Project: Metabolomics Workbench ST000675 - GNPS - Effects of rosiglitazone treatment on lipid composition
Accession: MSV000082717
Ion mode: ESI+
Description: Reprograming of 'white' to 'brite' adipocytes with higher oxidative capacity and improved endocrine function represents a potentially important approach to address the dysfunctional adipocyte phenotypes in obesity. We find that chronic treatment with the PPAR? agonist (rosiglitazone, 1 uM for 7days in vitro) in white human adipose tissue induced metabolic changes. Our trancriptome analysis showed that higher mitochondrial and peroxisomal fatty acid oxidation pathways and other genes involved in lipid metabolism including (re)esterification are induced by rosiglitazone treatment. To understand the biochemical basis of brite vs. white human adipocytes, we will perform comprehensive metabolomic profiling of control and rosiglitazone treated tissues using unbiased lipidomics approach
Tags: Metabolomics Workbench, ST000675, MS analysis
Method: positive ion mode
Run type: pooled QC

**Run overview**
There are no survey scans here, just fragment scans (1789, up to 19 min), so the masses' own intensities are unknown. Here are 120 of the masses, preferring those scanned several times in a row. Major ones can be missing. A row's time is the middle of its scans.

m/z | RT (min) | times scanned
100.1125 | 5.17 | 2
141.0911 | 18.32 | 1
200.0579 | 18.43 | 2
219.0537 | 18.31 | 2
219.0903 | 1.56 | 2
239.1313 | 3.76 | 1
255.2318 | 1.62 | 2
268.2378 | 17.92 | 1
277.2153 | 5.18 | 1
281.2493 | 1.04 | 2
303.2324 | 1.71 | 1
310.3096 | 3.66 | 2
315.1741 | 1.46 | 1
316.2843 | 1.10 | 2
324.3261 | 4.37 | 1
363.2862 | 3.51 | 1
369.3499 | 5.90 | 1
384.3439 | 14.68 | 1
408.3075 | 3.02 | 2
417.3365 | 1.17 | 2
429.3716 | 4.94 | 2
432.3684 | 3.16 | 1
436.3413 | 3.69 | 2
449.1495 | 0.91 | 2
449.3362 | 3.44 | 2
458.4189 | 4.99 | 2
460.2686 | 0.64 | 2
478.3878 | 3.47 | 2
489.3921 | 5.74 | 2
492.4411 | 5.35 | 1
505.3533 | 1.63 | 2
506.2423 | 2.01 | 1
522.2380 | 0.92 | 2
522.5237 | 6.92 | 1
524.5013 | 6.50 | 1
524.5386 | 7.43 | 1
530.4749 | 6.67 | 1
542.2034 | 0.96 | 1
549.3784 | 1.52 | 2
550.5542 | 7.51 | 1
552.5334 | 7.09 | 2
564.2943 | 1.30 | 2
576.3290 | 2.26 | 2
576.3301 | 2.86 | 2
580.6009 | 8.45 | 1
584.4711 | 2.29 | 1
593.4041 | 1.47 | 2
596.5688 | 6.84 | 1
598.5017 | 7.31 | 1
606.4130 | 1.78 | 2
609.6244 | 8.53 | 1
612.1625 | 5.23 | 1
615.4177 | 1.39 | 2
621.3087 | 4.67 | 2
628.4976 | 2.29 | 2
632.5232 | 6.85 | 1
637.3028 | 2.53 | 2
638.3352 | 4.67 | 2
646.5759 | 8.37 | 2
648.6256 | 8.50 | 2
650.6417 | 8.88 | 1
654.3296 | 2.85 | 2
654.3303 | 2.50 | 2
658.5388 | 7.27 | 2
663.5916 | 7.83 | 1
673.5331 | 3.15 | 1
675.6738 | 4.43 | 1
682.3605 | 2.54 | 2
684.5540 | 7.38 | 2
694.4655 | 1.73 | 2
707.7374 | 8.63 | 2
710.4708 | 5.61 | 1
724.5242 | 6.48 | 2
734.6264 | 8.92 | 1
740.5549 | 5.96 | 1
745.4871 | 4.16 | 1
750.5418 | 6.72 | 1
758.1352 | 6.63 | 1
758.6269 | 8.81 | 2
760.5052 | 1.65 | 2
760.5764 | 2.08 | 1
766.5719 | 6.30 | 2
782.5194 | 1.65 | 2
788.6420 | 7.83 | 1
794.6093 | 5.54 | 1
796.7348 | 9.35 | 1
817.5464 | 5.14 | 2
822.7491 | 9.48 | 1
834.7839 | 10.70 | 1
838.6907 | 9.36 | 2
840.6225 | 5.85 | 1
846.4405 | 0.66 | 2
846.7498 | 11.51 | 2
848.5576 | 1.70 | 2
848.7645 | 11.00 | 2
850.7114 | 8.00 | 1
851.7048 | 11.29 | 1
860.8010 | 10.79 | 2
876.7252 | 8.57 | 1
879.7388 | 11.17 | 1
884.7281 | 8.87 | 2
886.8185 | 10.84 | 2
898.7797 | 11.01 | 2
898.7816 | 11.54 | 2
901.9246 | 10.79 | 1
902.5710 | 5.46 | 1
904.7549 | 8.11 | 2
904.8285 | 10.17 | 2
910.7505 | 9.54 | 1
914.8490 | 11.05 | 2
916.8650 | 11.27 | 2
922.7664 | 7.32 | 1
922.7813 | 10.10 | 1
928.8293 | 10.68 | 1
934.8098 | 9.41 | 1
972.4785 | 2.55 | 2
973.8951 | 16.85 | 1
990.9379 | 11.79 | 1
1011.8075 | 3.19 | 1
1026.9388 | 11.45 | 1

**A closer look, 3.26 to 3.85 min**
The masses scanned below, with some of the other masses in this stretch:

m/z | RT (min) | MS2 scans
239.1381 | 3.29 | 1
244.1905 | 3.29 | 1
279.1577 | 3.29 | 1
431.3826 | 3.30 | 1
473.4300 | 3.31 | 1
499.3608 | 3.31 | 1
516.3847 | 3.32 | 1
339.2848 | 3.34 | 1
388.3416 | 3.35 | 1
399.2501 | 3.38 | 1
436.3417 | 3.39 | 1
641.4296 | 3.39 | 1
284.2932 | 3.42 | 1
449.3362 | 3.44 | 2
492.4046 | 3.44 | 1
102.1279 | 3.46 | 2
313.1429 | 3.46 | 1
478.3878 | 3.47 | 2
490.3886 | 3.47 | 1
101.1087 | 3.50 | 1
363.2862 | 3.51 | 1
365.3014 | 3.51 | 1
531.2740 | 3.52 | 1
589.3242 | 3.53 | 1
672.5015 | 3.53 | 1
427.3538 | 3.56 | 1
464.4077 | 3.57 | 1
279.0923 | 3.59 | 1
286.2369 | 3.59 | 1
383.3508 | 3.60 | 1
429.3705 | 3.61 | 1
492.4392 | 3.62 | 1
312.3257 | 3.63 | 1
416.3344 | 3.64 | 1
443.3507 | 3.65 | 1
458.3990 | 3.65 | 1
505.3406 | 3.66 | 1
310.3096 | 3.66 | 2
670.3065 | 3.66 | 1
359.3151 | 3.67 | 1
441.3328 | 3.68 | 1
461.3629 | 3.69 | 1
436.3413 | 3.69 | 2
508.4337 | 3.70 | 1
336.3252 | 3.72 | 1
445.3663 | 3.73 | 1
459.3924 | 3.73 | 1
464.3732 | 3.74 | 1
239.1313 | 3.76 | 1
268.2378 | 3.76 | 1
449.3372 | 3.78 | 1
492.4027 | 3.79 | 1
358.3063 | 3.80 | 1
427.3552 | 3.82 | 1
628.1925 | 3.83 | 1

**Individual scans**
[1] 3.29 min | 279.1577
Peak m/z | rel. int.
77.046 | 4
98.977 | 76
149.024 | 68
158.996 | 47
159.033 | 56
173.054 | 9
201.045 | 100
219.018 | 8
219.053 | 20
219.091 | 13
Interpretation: Likely calcium adduct ion: CaC10H27N2O4+. Confidence 0.73.

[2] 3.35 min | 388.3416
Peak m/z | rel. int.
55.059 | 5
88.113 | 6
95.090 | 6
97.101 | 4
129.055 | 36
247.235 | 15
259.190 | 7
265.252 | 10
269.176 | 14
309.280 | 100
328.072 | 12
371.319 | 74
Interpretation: Tentatively 2-(2-hydroxyethoxy)ethyl (Z)-octadec-9-enoate, CCCCCCCCC=CCCCCCCCC(=O)OCCOCCO or a related isomer (C22H42O4, [M+NH4]+). Confidence 0.51. Likely class: Fatty Acyls. A better scan would help confirm this.
Assigned peaks: m/z 309.280 C20H37O2+; m/z 259.190 C14H27O4+; m/z 129.055 C6H9O3+; m/z 97.101 C7H13+

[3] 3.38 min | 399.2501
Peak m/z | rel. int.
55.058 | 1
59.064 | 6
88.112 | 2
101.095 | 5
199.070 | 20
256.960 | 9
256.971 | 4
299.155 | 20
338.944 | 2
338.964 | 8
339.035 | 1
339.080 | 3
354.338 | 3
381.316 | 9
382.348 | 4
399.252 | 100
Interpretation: Ion formula C18H40O7P+; adduct and structure open. A better scan would help confirm this.

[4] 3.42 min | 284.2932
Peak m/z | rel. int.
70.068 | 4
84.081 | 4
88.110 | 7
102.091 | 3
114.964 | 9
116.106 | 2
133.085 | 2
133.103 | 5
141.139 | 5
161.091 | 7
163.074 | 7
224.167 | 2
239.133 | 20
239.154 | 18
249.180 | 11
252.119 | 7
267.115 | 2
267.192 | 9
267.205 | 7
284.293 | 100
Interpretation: Ion formula probably C18H38NO+.

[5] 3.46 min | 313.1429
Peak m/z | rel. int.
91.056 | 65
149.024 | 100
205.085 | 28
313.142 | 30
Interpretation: [M+H]+ of C19H20O4; probably Benzyl butyl phthalate, CCCCOC(=O)c1ccccc1C(=O)OCc1ccccc1 or a near isomer. Confidence 0.81. Likely class: Benzene and substituted derivatives.
Candidates for C19H20O4 [M+H]+, with the chance of each: Benzyl butyl phthalate, CCCCOC(=O)c1ccccc1C(=O)OCc1ccccc1, p=45%; not listed, p=55%
Assigned peaks: m/z 313.142 C19H21O4+ precursor; m/z 205.085 C12H13O3+; m/z 149.024 C8H5O3+

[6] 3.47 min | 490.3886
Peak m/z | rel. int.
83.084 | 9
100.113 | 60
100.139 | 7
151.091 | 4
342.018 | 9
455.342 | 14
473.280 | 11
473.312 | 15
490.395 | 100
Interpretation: Formula candidates: C30H52NO4+, score 0.19. Low-mass fragments fit 100.113 C6H14N+.

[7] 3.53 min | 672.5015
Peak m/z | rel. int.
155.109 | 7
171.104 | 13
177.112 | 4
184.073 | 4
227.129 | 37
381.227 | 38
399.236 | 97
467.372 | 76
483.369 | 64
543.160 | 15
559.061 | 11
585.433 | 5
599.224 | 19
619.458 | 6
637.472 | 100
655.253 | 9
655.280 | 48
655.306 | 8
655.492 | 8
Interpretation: Ion formula probably C37H70NO9+. Confidence 0.73. Likely class: Glycerolipids.
Assigned peaks: m/z 619.458 C37H63O7+ loss of 2 H2O + NH3; m/z 585.433 C33H61O8+ loss of C4H9NO; m/z 483.369 C28H51O6+; m/z 467.372 C28H51O5+; m/z 399.236 C21H35O7+; m/z 227.129 C12H19O4+; m/z 171.104 C12H13N+•

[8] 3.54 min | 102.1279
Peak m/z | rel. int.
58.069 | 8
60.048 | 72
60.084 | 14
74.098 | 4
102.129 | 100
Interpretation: Ion formula probably C6H16N+.

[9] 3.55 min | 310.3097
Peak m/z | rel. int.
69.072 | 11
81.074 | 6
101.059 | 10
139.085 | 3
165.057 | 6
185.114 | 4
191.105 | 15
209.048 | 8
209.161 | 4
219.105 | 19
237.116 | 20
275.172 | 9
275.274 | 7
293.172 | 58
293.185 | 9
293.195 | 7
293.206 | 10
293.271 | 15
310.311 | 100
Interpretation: Ion formula probably C20H40NO+. A better scan would help confirm this.

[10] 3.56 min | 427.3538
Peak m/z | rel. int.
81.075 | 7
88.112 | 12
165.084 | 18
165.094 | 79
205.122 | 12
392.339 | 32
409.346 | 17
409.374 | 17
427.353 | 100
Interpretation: Mass differences fit H2O to 409.346. Low-mass fragments fit 88.112 C5H14N+.

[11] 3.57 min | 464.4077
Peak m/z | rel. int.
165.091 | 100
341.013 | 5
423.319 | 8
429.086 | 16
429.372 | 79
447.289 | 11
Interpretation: Ion C29H54NO3+, likely [M+NH4]+ of C29H50O3; structure open. Confidence 0.74.
Candidates for C29H50O3 [M+NH4]+, with the chance of each: Cc1c(C)c2c(c(C)c1O)CCC(C)(CCCC(C)CCCC(C)CCCC(C)(C)O)O2, p=25%; 13-hydroxy-alpha-tocopherol, Cc1c(C)c2c(c(C)c1O)CCC(C)(CCCC(C)CCCC(C)CCCC(C)CO)O2, p=9%; Tocopherylquinone, CC1=C(C)C(=O)C(CCC(C)(O)CCCC(C)CCCC(C)CCCC(C)C)=C(C)C1=O, p=8%; Cc1c(C)c2c(c(C)c1O)CCC(C)(CCCC(C)CCCC(C)CCC(O)C(C)C)O2, p=5%; Cc1c(C)c(O)c(C=CC(C)CCCC(C)CCCC(C)CCCC(C)(C)O)c(C)c1O, p=4%; not listed, p=49%
Assigned peaks: m/z 429.372 C29H49O2+ loss of H2O + NH3; m/z 165.091 C10H13O2+

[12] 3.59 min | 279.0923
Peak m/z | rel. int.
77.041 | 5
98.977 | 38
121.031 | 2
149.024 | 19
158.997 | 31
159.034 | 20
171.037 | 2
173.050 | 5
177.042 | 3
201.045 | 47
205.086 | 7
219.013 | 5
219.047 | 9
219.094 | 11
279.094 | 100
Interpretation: Ion formula C18H16OP+; adduct and structure open.

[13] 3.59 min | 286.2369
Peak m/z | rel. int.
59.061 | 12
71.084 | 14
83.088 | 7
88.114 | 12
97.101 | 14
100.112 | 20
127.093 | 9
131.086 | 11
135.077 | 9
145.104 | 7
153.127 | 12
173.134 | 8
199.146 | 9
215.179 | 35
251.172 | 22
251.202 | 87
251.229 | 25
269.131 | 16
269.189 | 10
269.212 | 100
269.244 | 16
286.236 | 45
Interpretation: Ion formula C16H32NO3+; adduct and structure open. Confidence 0.95.
Assigned peaks: m/z 286.236 C16H32NO3+ precursor; m/z 269.212 C16H29O3+ loss of NH3; m/z 251.202 C16H27O2+ loss of H2O + NH3; m/z 215.179 C16H23+; m/z 153.127 C10H17O+; m/z 131.086 C10H11+; m/z 100.112 C6H14N+; m/z 97.101 C7H13+

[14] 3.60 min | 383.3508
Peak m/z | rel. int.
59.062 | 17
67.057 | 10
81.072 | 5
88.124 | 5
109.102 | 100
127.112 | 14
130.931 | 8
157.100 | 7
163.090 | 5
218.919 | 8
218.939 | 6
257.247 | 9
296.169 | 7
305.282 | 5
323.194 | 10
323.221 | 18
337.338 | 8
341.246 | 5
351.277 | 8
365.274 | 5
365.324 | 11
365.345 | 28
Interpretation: Ion formula probably C24H47O3+. A better scan would help confirm this. Confidence 0.82.
Candidates for C24H46O3 [M+H]+, with the chance of each: 4-(oxolan-2-yl)butan-2-yl hexadecanoate, CCCCCCCCCCCCCCCC(=O)OC(C)CCC1CCCO1, p=8%; not listed, p=92%
Assigned peaks: m/z 305.282 C21H37O+; m/z 257.247 C16H33O2+; m/z 127.112 C8H15O+; m/z 109.102 C8H13+

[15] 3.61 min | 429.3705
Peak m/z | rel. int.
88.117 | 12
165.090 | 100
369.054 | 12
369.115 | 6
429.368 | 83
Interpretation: Comes out with scan 11, and together they fit one molecule, C29H50O3, as [M+NH4]+ there and [M+H-H2O]+ here. Going by this scan only: Formula candidates: C29H49O2+, score 0.56.

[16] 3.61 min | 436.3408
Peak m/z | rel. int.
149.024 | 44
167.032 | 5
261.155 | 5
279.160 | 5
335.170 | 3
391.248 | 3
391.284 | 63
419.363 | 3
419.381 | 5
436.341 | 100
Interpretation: Ion formula probably C26H46NO4+. The call may need more than this one scan. Confidence 0.66.
Assigned peaks: m/z 436.341 C26H46NO4+ precursor; m/z 391.284 C24H39O4+ loss of C2H7N; m/z 279.160 C16H23O4+

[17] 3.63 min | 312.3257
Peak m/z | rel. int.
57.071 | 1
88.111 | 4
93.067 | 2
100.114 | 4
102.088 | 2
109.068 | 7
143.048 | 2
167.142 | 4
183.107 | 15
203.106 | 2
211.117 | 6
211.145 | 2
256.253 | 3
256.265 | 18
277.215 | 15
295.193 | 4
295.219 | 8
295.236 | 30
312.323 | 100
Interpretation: Mass differences fit C4H8 to 256.265. Low-mass fragments fit 88.111 C5H14N+.

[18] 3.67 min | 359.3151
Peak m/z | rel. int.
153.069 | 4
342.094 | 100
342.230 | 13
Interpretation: Ion formula probably C21H43O4+. Some main peaks are unassigned, so the spectrum may be mixed.

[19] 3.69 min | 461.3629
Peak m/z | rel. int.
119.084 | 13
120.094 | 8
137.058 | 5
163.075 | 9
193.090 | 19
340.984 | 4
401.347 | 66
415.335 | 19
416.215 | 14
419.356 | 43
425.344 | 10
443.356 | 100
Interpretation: Formula candidates: C26H53O4S+, score 0.29. Mass differences fit H2O to 443.356, C2H2O to 419.356.

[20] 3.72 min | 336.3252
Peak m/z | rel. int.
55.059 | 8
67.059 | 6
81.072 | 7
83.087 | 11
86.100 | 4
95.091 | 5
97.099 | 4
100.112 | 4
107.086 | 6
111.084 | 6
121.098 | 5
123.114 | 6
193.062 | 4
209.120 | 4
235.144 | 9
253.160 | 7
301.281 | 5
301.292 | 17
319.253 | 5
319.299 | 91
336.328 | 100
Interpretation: Ion formula probably C22H42NO+. Confidence 0.80.
Assigned peaks: m/z 336.328 C22H42NO+ precursor; m/z 319.299 C22H39O+ loss of NH3; m/z 107.086 C8H11+; m/z 100.112 C6H14N+

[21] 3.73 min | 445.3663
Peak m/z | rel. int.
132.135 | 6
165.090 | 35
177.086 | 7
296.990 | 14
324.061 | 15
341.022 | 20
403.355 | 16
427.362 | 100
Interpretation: Ion formula probably C29H49O3+. A better scan would help confirm this.

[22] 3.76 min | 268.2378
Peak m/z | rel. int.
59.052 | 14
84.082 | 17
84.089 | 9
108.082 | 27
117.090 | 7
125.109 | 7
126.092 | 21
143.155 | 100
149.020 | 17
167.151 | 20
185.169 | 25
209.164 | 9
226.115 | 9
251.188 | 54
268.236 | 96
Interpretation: Low-mass fragments fit 143.155 C8H19N2+, 126.092 C7H12NO+.

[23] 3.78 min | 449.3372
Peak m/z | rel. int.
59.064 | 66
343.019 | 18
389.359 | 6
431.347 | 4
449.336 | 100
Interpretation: Ion formula probably C29H46NaO2+. Another ion of the same compound would help confirm this.

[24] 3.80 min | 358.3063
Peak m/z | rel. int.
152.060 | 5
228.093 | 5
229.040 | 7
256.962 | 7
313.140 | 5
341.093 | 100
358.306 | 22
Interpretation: Ion formula probably C22H41NNaO+. Another ion of the same compound would help confirm this. Some main peaks are unassigned, so the spectrum may be mixed.

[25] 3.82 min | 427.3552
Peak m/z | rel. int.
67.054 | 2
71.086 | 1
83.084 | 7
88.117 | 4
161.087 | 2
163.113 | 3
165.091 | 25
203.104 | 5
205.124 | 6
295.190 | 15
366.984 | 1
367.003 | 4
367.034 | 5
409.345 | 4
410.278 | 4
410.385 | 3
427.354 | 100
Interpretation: Ion formula probably C29H47O2+.

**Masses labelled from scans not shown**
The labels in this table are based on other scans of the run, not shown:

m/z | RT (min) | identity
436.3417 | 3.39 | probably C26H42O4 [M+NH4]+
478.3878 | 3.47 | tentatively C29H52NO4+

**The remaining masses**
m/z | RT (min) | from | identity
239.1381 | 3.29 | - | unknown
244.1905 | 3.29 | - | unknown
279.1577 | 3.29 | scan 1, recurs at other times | probably a calcium adduct ion (perhaps background, or a peak's tail)
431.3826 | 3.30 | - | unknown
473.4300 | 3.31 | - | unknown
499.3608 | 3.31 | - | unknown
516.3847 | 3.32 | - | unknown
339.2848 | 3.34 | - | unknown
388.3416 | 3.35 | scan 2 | tentatively 2-(2-hydroxyethoxy)ethyl (Z)-octadec-9-enoate or an isomer, C22H42O4 [M+NH4]+, usually a lab contaminant
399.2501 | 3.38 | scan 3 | probably C18H40O7P+
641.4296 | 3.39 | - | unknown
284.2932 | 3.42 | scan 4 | tentatively C18H38NO+
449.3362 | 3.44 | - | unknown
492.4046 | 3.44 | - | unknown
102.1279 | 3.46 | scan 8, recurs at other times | tentatively C6H16N+ (perhaps background, or a peak's tail)
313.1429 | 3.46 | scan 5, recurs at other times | likely Benzyl butyl phthalate or an isomer, C19H20O4 [M+H]+, usually a lab contaminant (perhaps background, or a peak's tail)
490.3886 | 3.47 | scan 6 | unknown
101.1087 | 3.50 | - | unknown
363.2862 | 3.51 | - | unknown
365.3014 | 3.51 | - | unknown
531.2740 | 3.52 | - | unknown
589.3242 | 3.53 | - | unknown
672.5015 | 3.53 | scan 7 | tentatively C37H70NO9+
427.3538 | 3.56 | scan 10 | unknown
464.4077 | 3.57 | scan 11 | probably C29H50O3 [M+NH4]+
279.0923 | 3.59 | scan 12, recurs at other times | probably C18H16OP+ (perhaps background, or a peak's tail)
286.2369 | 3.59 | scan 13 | C16H32NO3+
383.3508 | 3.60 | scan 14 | tentatively C24H47O3+
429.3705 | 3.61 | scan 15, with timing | probably [M+H-H2O]+ of the molecule that gives 464.4077 (C29H50O3)
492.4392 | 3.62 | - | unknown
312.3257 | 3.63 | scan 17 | unknown
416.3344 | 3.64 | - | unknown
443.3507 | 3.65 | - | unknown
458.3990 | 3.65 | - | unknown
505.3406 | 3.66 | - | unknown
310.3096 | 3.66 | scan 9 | tentatively C20H40NO+
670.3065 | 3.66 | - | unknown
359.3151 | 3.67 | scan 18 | tentatively C21H43O4+ (the spectrum may be mixed)
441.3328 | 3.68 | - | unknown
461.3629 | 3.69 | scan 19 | unknown
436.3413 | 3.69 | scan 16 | tentatively C26H46NO4+
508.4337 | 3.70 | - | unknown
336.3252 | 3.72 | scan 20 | tentatively C22H42NO+
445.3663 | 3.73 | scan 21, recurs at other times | tentatively C29H49O3+ (perhaps background, or a peak's tail)
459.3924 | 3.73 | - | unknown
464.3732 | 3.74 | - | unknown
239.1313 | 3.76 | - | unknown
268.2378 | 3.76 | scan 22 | unknown
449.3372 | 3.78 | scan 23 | tentatively C29H46NaO2+
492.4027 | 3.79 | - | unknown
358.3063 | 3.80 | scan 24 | tentatively C22H41NNaO+ (the spectrum may be mixed)
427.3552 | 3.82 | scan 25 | tentatively C29H47O2+
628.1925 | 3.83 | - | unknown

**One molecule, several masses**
- At 3.57 min, 2 masses probably come from one molecule, C29H50O3: 464.4077 [M+NH4]+ and 429.3705 [M+H-H2O]+.